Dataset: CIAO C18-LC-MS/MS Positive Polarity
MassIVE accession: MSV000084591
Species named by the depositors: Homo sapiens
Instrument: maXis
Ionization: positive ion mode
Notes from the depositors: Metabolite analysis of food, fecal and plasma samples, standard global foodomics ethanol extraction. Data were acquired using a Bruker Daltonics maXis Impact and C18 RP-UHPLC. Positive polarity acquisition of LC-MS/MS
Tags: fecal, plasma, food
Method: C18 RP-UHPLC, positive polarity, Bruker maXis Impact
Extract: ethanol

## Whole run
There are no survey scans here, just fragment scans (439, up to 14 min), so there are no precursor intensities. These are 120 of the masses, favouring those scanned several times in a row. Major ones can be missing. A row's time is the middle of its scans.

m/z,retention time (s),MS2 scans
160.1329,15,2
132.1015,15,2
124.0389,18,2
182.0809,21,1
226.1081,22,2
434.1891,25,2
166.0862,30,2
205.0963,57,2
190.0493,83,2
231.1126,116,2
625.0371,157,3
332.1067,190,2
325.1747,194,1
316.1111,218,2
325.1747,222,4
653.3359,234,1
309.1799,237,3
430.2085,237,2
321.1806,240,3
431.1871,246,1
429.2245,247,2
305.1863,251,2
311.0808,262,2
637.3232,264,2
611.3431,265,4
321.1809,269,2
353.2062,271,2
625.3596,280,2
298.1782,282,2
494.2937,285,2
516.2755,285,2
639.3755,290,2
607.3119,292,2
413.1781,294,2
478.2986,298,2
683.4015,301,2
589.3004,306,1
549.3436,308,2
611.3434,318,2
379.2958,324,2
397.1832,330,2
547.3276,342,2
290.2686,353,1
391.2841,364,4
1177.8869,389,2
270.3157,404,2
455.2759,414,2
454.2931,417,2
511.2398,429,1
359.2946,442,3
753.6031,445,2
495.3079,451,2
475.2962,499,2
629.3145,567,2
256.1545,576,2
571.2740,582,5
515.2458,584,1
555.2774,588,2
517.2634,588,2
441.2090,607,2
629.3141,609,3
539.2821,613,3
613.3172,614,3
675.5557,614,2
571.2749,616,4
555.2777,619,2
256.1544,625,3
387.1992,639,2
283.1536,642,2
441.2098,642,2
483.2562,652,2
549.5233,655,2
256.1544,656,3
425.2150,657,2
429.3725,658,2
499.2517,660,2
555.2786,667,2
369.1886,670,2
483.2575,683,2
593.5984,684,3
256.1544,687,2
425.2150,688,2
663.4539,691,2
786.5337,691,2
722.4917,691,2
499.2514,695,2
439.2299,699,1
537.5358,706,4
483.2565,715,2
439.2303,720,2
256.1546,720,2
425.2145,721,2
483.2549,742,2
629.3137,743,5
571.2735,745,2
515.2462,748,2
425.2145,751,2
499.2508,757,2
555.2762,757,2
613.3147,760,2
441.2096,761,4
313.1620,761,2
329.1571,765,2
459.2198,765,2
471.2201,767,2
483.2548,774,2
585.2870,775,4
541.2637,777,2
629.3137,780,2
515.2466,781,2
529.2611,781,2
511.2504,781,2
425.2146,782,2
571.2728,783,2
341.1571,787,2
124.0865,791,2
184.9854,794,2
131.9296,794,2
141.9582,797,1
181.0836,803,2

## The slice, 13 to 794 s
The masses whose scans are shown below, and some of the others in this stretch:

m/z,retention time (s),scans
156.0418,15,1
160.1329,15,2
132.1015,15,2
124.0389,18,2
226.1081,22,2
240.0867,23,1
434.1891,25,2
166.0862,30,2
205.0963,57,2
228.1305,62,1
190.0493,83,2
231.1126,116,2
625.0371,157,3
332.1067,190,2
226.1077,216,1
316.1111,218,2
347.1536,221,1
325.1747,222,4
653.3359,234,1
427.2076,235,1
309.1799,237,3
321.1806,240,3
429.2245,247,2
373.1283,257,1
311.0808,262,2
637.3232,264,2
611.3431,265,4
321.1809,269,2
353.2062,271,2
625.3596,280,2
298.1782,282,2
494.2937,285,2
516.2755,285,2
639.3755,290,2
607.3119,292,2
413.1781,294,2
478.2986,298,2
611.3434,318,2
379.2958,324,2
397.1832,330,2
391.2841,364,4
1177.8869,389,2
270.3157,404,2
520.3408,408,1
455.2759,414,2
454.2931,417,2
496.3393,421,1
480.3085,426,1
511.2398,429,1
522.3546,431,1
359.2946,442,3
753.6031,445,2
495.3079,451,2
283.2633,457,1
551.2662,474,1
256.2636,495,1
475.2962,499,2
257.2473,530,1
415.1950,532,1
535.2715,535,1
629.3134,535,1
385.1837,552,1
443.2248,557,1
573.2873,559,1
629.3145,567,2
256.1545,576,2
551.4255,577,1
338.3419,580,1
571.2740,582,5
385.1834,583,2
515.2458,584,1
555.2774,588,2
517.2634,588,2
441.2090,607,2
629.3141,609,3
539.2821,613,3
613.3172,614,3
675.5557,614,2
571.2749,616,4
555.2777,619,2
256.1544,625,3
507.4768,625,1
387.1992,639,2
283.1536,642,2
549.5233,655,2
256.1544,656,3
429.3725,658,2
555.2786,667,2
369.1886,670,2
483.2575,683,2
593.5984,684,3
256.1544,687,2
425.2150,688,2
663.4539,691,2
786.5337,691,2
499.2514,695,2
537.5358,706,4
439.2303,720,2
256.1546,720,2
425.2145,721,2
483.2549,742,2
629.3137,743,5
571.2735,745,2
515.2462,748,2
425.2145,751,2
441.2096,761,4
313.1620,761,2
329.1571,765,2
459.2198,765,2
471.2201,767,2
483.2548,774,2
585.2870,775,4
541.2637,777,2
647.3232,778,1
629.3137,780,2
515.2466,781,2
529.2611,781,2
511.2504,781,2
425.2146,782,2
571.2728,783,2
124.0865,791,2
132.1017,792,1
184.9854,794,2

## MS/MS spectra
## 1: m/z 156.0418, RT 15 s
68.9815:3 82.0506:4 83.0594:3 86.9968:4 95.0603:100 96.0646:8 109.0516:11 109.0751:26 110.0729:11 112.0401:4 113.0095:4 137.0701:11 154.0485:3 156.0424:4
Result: No formula scored well. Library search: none.

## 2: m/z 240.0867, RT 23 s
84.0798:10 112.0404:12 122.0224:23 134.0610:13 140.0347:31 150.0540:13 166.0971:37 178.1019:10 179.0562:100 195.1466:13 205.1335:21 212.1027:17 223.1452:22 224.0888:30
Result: Ion formula probably C11H14NO5+. The call may need more than this one scan.

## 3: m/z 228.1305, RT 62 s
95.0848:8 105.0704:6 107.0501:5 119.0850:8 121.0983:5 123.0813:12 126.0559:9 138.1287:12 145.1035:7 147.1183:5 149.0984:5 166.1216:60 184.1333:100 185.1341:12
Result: No formula scored well. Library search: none.

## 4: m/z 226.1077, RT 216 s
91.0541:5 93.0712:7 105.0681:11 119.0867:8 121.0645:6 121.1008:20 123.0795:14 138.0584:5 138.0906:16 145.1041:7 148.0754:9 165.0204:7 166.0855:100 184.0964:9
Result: Ion formula probably C11H16NO4+. Estimated probability 0.87.
Peaks: 91.0541 C7H7+ | 121.0645 C8H9O+ | 138.0906 C8H12NO+ | 148.0754 C9H10NO+ | 166.0855 C9H12NO2+ | 184.0964 C9H14NO3+

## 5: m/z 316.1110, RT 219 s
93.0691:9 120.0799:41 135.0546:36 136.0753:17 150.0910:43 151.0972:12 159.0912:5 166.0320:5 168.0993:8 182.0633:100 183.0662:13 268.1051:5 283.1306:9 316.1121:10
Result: Likely 5-O-Desmethyl Omeprazole Sulfide, COc1c(C)cnc(CSc2nc3ccc(O)cc3[nH]2)c1C (C16H17N3O2S, [M+H]+). Estimated probability 0.75. Class: Benzimidazoles.
Peaks: 93.0691 C7H9+ | 120.0799 C8H10N+ | 135.0546 C7H7N2O+ (piece *c1nc2ccc(O)cc2[nH]1) | 136.0753 C8H10NO+ (piece *c1ncc(C)c(OC)c1C) | 150.0910 C9H12NO+ (piece *Cc1ncc(C)c(OC)c1C) | 159.0912 C10H11N2+ | 166.0320 C8H8NOS+ | 182.0633 C9H12NOS+ (piece *SCc1ncc(C)c(OC)c1C) | 316.1121 C16H18N3O2S+ (precursor)
Ranked candidates for C16H17N3O2S [M+H]+: 5-O-Desmethyl Omeprazole Sulfide, COc1c(C)cnc(CSc2nc3ccc(O)cc3[nH]2)c1C 0.75 | something else 0.25

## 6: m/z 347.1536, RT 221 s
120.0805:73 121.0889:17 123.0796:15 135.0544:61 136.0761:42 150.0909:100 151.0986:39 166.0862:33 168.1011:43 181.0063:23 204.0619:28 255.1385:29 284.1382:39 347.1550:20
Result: Formula candidates: C17H23N4O2S+ 0.54. If right, neutral C17H22N4O2S, [M+H]+. Under C17H23N4O2S+: assigned ions: 284.1382 C16H18N3O2+, 181.0063 C7H5N2O2S+, 168.1011 C9H14NO2+, 166.0862 C9H12NO2+, 150.0909 C9H12NO+, 136.0761 C8H10NO+, 135.0544 C7H7N2O+, 120.0805 C8H10N+. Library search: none.

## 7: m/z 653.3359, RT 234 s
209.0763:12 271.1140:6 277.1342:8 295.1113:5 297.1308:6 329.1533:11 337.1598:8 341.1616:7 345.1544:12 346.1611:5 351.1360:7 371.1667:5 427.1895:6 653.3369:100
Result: Ion formula probably C28H54NaO15+. Another ion of the same compound would help confirm this. Estimated probability 0.69.
Peaks: 271.1140 C11H20NaO6+ | 295.1113 C22H15O+ | 297.1308 C13H22NaO6+ | 329.1533 C23H21O2+ | 345.1544 C16H25O8+ | 346.1611 C16H26O8+• | 371.1667 C16H28NaO8+ | 653.3369 C28H54NaO15+ (precursor)

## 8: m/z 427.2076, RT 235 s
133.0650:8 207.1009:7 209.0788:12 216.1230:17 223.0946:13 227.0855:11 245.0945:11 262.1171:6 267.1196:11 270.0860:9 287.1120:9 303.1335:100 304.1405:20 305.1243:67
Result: No formula scored well. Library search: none.

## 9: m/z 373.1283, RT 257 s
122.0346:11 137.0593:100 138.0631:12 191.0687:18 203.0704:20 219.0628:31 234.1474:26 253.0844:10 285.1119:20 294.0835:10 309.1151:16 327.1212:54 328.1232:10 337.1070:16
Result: Ion formula probably C20H21O7+. This scan alone may not settle the call. Estimated probability 0.87.
Peaks: 203.0704 C12H11O3+ | 253.0844 C16H13O3+ | 285.1119 C17H17O4+ | 327.1212 C19H19O5+ | 337.1070 C20H17O5+

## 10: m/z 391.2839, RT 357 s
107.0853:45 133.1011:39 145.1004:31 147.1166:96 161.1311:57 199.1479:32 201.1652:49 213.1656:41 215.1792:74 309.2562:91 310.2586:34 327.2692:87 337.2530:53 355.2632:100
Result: [M+H]+, C24H38O4, CC(CCC(=O)O)C1CCC2C3CCC4CC(O)CCC4(C)C3CC(=O)C12C, 12-Ketolithocholic acid [level 2]. Compound class: Lipids and lipid-like molecules / Steroids and steroid derivatives.
Peaks: 107.0853 C8H11+ | 133.1011 C10H13+ | 145.1004 C11H13+ | 147.1166 C11H15+ | 199.1479 C15H19+ | 215.1792 C16H23+ | 309.2562 C23H33+ | 327.2692 C23H35O+ | 337.2530 C24H33O+ | 355.2632 C24H35O2+

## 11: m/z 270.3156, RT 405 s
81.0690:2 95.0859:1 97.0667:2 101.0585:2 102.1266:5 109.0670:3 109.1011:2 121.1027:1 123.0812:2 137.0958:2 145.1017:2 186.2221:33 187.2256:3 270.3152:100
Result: The ion is C18H40N+. Estimated probability 0.94. Class: Organonitrogen compounds.
Peaks: 102.1266 C6H16N+ | 186.2221 C12H28N+ | 270.3152 C18H40N+ (precursor)

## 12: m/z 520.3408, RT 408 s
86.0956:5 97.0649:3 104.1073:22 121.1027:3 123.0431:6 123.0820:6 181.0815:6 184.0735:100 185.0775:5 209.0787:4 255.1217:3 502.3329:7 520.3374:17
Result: Fragments are those of a lysophosphatidylcholine. Mass fits LPC 18:2, C26H50NO7P, as [M+H]+.
Peaks: 86.0956 C5H12N+ | 104.1073 C5H14NO+ | 184.0735 C5H15NO4P+ | 520.3374 C26H51NO7P+ (precursor)

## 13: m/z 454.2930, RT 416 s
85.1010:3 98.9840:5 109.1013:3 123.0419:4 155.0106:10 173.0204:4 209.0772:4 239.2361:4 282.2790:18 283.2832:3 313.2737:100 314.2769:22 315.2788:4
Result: lysophosphatidylethanolamine; LPE 16:0; C21H44NO7P; [M+H]+.
Peaks: 98.9840 H4O4P+ | 155.0106 C3H8O5P+ | 282.2790 C18H36NO+ | 313.2737 C19H37O3+

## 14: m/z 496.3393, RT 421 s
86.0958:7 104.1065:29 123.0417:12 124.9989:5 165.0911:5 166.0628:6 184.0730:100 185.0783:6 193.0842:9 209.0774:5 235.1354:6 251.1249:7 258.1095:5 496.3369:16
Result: Level 3: LPC 16:0 | C24H50NO7P | [M+H]+.
Peaks: 86.0958 C5H12N+ | 104.1065 C5H14NO+ | 124.9989 C2H6O4P+ | 165.0911 C10H13O2+ | 166.0628 C5H13NO3P+ | 184.0730 C5H15NO4P+ | 258.1095 C8H21NO6P+ | 496.3369 C24H51NO7P+ (precursor)

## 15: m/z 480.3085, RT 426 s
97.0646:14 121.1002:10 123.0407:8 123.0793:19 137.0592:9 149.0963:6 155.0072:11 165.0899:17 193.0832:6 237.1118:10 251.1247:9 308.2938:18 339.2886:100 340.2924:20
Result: Level 3: LPE 18:1 | C23H46NO7P | [M+H]+. Double-bond position and branching are not determined.
Peaks: 97.0646 C6H9O+ | 149.0963 C10H13O+ | 165.0899 C10H13O2+ | 308.2938 C20H38NO+ | 339.2886 C21H39O3+

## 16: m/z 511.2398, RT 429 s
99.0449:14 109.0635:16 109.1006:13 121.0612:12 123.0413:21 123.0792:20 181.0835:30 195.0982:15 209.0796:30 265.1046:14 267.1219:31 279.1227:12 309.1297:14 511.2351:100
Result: Small ions: 109.1006 C8H13+. No formula scored well. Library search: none.

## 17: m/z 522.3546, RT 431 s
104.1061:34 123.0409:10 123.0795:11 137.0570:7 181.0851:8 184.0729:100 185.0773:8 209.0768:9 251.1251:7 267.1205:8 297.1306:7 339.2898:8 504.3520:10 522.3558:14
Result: Lipid: LPC 18:1 (C26H52NO7P, [M+H]+).
Peaks: 104.1061 C5H14NO+ | 184.0729 C5H15NO4P+ | 339.2898 C21H39O3+ | 522.3558 C26H53NO7P+ (precursor)

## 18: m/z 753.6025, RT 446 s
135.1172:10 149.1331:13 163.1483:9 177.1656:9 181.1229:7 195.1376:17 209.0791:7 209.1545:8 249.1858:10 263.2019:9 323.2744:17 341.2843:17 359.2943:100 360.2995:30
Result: The ion is C48H81O6+. This scan alone may not settle the call. Estimated probability 0.92.
Peaks: 135.1172 C10H15+ | 163.1483 C12H19+ | 181.1229 C11H17O2+ | 195.1376 C12H19O2+ | 341.2843 C24H37O+ | 359.2943 C24H39O2+

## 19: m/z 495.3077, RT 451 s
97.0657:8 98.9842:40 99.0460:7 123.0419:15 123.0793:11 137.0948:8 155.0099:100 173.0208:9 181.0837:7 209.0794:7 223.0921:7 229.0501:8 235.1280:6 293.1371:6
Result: Likely formula C24H47O8P ([M+H]+, ion C24H48O8P+). Estimated probability 0.93. Class: Glycerophospholipids. This scan alone may not settle the call.
Peaks: 98.9842 H4O4P+ | 137.0948 C9H13O+ | 155.0099 C3H8O5P+ | 173.0208 C3H10O6P+

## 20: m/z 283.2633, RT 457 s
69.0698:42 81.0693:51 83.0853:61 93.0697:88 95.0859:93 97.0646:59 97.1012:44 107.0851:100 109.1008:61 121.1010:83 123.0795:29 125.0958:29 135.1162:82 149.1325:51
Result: Likely formula C18H34O2 ([M+H]+, ion C18H35O2+). Estimated probability 0.85.
Peaks: 69.0698 C5H9+ | 81.0693 C6H9+ | 83.0853 C6H11+ | 93.0697 C7H9+ | 95.0859 C7H11+ | 97.0646 C6H9O+ | 97.1012 C7H13+ | 107.0851 C8H11+ | 109.1008 C8H13+ | 125.0958 C8H13O+ | 135.1162 C10H15+ | 149.1325 C11H17+

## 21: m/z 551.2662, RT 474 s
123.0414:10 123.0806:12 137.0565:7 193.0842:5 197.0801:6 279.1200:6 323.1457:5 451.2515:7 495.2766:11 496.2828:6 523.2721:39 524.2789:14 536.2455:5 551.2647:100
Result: Neutral losses: CO to 523.2721. No formula scored well. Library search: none.

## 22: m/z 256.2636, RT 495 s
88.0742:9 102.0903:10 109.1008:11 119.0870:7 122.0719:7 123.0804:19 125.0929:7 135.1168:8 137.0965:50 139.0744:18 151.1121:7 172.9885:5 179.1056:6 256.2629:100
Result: The ion is C16H34NO+.

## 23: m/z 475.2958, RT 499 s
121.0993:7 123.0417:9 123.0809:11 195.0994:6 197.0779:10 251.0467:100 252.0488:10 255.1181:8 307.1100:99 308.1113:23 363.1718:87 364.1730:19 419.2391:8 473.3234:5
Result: Likely formula C28H43O4P ([M+H]+, ion C28H44O4P+). Estimated probability 0.87.
Peaks: 251.0467 C12H12O4P+ | 307.1100 C16H20O4P+ | 363.1718 C20H28O4P+
Ranked candidates for C28H43O4P [M+H]+: bis(2,4-ditert-butylphenyl) hydrogen phosphate, CC(C)(C)c1ccc(OP(=O)(O)Oc2ccc(C(C)(C)C)cc2C(C)(C)C)c(C(C)(C)C)c1 0.44 | bis(2,6-ditert-butylphenyl) hydrogen phosphate, CC(C)(C)c1cccc(C(C)(C)C)c1OP(=O)(O)Oc1c(C(C)(C)C)cccc1C(C)(C)C 0.07 | bis(4-tert-butylphenyl) 2-ethylhexyl phosphate, CCCCC(CC)COP(=O)(Oc1ccc(C(C)(C)C)cc1)Oc1ccc(C(C)(C)C)cc1 0.04 | CC(C)(C)CC(C)(C)c1ccc(OP(=O)(O)Oc2ccc(C(C)(C)CC(C)(C)C)cc2)cc1 0.03 | something else 0.42

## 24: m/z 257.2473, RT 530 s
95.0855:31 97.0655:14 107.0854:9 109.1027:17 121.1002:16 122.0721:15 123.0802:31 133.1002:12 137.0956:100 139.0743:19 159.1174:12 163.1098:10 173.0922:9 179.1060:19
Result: Likely formula C16H32O2 ([M+H]+, ion C16H33O2+).

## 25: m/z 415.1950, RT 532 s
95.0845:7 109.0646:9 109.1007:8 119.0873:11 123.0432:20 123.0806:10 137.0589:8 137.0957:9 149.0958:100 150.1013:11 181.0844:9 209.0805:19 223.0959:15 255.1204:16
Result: Ion formula probably C18H32NaO9+. Another ion of the same compound would help confirm this. Estimated probability 0.70.
Peaks: 95.0845 C7H11+ | 109.0646 C7H9O+ | 109.1007 C8H13+ | 137.0957 C9H13O+ | 149.0958 C10H13O+ | 223.0959 C12H15O4+

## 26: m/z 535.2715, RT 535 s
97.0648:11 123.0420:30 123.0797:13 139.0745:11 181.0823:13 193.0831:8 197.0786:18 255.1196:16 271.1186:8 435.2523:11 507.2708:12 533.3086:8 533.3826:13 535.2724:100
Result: Small ions: 97.0648 C6H9O+. No formula scored well. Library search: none.

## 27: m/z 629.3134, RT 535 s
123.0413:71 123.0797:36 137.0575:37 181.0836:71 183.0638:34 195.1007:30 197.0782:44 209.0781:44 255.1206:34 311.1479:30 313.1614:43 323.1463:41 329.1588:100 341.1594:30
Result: No formula scored well. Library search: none.

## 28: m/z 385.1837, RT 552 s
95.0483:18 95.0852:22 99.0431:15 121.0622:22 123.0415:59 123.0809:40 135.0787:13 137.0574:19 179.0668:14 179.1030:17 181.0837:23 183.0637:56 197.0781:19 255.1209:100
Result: Small ions: 95.0852 C7H11+. No formula scored well. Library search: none.

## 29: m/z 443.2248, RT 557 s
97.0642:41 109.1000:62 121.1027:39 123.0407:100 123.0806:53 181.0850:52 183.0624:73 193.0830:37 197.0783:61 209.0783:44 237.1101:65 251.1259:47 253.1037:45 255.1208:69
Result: Likely formula C20H36O9 ([M+Na]+, ion C20H36NaO9+). Estimated probability 0.71.
Peaks: 97.0642 C6H9O+ | 109.1000 C8H13+ | 183.0624 C7H12NaO4+ | 193.0830 C9H14NaO3+ | 251.1259 C12H20NaO4+ | 253.1037 C11H18NaO5+

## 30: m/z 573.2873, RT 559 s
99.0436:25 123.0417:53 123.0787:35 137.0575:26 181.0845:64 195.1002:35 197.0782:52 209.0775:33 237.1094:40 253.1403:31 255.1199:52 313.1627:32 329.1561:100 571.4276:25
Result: No formula scored well. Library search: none.

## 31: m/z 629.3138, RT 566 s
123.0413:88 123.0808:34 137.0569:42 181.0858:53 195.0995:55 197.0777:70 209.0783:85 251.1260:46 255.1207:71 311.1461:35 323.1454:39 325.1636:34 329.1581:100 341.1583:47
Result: Formula candidates: C29H50NaO13+ 0.25. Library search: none.

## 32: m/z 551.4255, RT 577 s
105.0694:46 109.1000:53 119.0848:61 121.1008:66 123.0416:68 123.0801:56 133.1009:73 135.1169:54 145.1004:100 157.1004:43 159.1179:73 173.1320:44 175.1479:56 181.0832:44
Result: Likely formula C40H54O ([M+H]+, ion C40H55O+). Estimated probability 0.76. Class: Prenol lipids. This scan alone may not settle the call.
Peaks: 105.0694 C8H9+ | 109.1000 C8H13+ | 119.0848 C9H11+ | 133.1009 C10H13+ | 135.1169 C10H15+ | 145.1004 C11H13+ | 157.1004 C12H13+ | 173.1320 C13H17+ | 175.1479 C13H19+

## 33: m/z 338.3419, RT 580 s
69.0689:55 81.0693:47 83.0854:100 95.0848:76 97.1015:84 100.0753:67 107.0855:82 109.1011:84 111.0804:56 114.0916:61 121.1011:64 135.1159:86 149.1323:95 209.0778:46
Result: Likely formula C22H43NO ([M+H]+, ion C22H44NO+). Estimated probability 0.95. Class: Fatty Acyls.
Peaks: 69.0689 C5H9+ | 81.0693 C6H9+ | 83.0854 C6H11+ | 95.0848 C7H11+ | 97.1015 C7H13+ | 100.0753 C5H10NO+ | 107.0855 C8H11+ | 109.1011 C8H13+ | 111.0804 C7H11O+ | 114.0916 C6H12NO+ | 135.1159 C10H15+ | 149.1323 C11H17+

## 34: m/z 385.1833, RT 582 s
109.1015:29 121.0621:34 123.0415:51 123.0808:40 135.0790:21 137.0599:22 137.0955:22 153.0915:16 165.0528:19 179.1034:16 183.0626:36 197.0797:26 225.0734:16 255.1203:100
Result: Small ions: 153.0915 C9H13O2+, 109.1015 C8H13+. No formula scored well. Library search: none.

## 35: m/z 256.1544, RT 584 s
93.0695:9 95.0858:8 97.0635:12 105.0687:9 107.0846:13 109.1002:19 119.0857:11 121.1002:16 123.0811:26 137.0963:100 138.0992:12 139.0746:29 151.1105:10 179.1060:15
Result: The ion is C13H22NO4+. Estimated probability 0.97.
Peaks: 93.0695 C7H9+ | 95.0858 C7H11+ | 105.0687 C8H9+ | 107.0846 C8H11+ | 109.1002 C8H13+ | 119.0857 C9H11+ | 137.0963 C9H13O+ | 139.0746 C8H11O2+ | 151.1105 C10H15O+ | 179.1060 C11H15O2+

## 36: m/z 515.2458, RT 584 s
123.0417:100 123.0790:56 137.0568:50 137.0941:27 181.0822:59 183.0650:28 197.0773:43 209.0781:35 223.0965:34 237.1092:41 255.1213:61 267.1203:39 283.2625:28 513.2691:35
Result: Ion formula probably C21H35N6O9+. The call may need more than this one scan. Estimated probability 0.79.
Peaks: 137.0941 C7H11N3+• | 183.0650 C9H11O4+ | 267.1203 C10H15N6O3+

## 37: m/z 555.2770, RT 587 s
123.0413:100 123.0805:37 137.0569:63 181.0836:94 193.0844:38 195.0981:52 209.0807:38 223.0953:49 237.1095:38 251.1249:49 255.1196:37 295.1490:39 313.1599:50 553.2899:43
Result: No formula scored well. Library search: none.

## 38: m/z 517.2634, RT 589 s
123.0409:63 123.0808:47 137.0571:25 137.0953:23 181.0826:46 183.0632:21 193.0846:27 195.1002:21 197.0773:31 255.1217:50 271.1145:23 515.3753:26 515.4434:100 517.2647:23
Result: No formula scored well. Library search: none.

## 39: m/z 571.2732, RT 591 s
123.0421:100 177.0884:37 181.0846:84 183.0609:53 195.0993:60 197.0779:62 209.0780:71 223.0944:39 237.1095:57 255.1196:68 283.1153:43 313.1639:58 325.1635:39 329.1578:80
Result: Formula candidates: C26H44NaO12+ 0.11. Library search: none.

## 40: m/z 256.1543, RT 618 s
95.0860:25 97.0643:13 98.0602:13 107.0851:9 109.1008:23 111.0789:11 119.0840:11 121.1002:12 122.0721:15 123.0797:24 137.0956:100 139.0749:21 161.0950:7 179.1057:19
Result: The ion is C13H22NO4+. Estimated probability 0.97.
Peaks: 95.0860 C7H11+ | 97.0643 C6H9O+ | 98.0602 C5H8NO+ | 107.0851 C8H11+ | 109.1008 C8H13+ | 122.0721 C8H10O+• | 137.0956 C9H13O+ | 139.0749 C8H11O2+ | 161.0950 C11H13O+ | 179.1057 C11H15O2+

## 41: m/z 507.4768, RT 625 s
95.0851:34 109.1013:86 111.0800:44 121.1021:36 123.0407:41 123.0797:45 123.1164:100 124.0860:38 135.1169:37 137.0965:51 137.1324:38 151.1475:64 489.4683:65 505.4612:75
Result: Best formula C33H62O3 as [M+H]+; not identified further.
Peaks: 95.0851 C7H11+ | 109.1013 C8H13+ | 111.0800 C7H11O+ | 123.1164 C9H15+ | 135.1169 C10H15+ | 137.0965 C9H13O+ | 137.1324 C10H17+ | 151.1475 C11H19+

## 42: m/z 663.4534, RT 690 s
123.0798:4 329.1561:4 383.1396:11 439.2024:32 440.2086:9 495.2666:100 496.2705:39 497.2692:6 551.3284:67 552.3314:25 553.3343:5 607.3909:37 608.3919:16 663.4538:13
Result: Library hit: Tris(2,4-di-tert-butylphenyl)phosphate; C42H63O4P; [M+H]+; CC(C)(C)c1ccc(OP(=O)(Oc2ccc(C(C)(C)C)cc2C(C)(C)C)Oc2ccc(C(C)(C)C)cc2C(C)(C)C)c(C(C)(C)C)c1. Belongs to Organic phosphoric acids and derivatives.
Peaks: 383.1396 C22H24O4P+ | 439.2024 C26H32O4P+ | 495.2666 C30H40O4P+ | 551.3284 C34H48O4P+ | 607.3909 C38H56O4P+ | 663.4538 C42H64O4P+ (precursor)

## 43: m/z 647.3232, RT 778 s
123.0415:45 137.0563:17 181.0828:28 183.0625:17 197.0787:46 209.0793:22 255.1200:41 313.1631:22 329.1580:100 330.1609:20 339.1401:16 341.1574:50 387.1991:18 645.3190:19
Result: Formula candidates: C29H52NaO14+ 0.15. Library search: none.

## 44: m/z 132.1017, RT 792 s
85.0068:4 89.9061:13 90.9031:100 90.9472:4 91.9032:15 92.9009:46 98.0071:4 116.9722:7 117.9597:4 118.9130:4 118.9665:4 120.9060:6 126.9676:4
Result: The ion is C6H14NO2+. Some main peaks are unassigned, so the spectrum may be mixed.

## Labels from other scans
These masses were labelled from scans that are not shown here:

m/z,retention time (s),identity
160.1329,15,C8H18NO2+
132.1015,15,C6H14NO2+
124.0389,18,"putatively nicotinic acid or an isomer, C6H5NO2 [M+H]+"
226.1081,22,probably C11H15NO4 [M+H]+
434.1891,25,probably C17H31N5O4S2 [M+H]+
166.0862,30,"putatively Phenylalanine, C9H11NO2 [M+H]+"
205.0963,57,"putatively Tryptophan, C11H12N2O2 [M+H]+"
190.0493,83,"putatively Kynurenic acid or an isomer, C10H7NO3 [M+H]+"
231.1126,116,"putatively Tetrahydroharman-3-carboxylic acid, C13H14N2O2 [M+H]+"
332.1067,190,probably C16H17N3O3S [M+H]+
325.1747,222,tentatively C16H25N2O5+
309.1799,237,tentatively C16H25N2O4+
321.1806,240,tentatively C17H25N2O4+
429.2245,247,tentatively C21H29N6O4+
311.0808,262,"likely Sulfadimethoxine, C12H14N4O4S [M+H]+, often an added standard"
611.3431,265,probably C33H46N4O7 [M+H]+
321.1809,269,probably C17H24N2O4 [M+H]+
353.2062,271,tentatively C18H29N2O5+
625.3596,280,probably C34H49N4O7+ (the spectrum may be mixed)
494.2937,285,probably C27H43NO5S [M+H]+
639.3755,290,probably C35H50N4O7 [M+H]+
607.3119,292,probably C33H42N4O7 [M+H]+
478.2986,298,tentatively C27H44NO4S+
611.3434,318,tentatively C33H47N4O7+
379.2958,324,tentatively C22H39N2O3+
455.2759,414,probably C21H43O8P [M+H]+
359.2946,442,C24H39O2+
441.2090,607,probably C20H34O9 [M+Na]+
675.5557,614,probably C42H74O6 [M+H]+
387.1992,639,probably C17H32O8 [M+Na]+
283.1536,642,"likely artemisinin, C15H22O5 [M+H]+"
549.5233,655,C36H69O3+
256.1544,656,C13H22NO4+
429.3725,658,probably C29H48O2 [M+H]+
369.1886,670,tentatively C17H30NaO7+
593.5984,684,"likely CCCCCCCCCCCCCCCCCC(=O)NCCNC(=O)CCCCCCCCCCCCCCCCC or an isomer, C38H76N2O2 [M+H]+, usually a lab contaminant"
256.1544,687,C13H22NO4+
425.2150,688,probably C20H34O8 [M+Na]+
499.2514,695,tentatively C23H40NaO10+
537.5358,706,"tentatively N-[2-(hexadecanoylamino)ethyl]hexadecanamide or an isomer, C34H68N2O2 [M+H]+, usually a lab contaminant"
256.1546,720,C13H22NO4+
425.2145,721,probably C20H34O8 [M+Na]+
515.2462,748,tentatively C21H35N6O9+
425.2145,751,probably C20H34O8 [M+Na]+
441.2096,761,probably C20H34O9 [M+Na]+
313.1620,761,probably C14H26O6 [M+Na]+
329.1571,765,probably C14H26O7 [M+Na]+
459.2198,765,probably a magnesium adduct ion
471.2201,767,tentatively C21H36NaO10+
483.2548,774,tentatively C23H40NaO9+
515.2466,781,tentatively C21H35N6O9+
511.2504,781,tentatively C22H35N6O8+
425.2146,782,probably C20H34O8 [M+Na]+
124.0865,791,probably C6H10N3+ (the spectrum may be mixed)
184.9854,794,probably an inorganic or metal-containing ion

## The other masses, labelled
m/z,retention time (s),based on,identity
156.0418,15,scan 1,unassigned
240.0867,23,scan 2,tentatively C11H14NO5+
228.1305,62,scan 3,unassigned
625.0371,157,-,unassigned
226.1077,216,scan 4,tentatively C11H16NO4+
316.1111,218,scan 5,"likely 5-O-Desmethyl Omeprazole Sulfide, C16H17N3O2S [M+H]+"
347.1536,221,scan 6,unassigned
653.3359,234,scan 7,tentatively C28H54NaO15+
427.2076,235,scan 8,unassigned
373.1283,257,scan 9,tentatively C20H21O7+
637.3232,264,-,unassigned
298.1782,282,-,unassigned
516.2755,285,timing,probably [M+Na]+ of the molecule that gives 494.2937 (C27H43NO5S)
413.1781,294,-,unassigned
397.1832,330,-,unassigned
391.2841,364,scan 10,"putatively 12-Ketolithocholic acid, C24H38O4 [M+H]+"
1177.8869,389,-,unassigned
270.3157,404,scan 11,C18H40N+
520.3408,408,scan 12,"LPC 18:2, C26H50NO7P [M+H]+"
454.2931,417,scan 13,"LPE 16:0, C21H44NO7P [M+H]+"
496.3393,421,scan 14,"LPC 16:0, C24H50NO7P [M+H]+"
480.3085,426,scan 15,"LPE 18:1, C23H46NO7P [M+H]+"
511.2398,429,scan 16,unassigned
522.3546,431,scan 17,"LPC 18:1, C26H52NO7P [M+H]+"
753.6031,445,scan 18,probably C48H81O6+
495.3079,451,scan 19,probably C24H47O8P [M+H]+
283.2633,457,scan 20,probably C18H34O2 [M+H]+
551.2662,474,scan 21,unassigned
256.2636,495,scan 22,probably C16H34NO+
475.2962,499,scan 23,probably C28H43O4P [M+H]+
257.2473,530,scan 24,probably C16H32O2 [M+H]+
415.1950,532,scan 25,tentatively C18H32NaO9+
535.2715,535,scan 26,unassigned
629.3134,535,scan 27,unassigned
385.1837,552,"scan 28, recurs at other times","unassigned (perhaps background, or a peak's tail)"
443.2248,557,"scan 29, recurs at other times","probably C20H36O9 [M+Na]+ (perhaps background, or a peak's tail)"
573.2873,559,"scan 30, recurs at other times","unassigned (perhaps background, or a peak's tail)"
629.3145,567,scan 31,unassigned
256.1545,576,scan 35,C13H22NO4+
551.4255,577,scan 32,probably C40H54O [M+H]+
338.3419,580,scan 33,probably C22H43NO [M+H]+
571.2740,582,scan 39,unassigned
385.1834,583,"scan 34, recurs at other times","unassigned (perhaps background, or a peak's tail)"
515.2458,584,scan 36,tentatively C21H35N6O9+
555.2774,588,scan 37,unassigned
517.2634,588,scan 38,unassigned
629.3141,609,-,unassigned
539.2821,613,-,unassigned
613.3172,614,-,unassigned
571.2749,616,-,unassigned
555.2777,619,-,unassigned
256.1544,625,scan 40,C13H22NO4+
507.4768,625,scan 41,probably C33H62O3 [M+H]+
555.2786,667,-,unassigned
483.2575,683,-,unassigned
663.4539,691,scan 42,"putatively Tris(2,4-di-tert-butylphenyl)phosphate, C42H63O4P [M+H]+, usually a lab contaminant"
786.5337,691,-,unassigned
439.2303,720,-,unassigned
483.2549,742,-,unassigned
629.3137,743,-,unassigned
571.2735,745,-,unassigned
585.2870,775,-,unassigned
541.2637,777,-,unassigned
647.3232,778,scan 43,unassigned
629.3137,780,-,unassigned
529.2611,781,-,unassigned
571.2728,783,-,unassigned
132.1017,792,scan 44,probably C6H14NO2+ (the spectrum may be mixed)

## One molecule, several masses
- At 285 s, 2 masses probably come from one molecule, C27H43NO5S: 494.2937 [M+H]+ and 516.2755 [M+Na]+.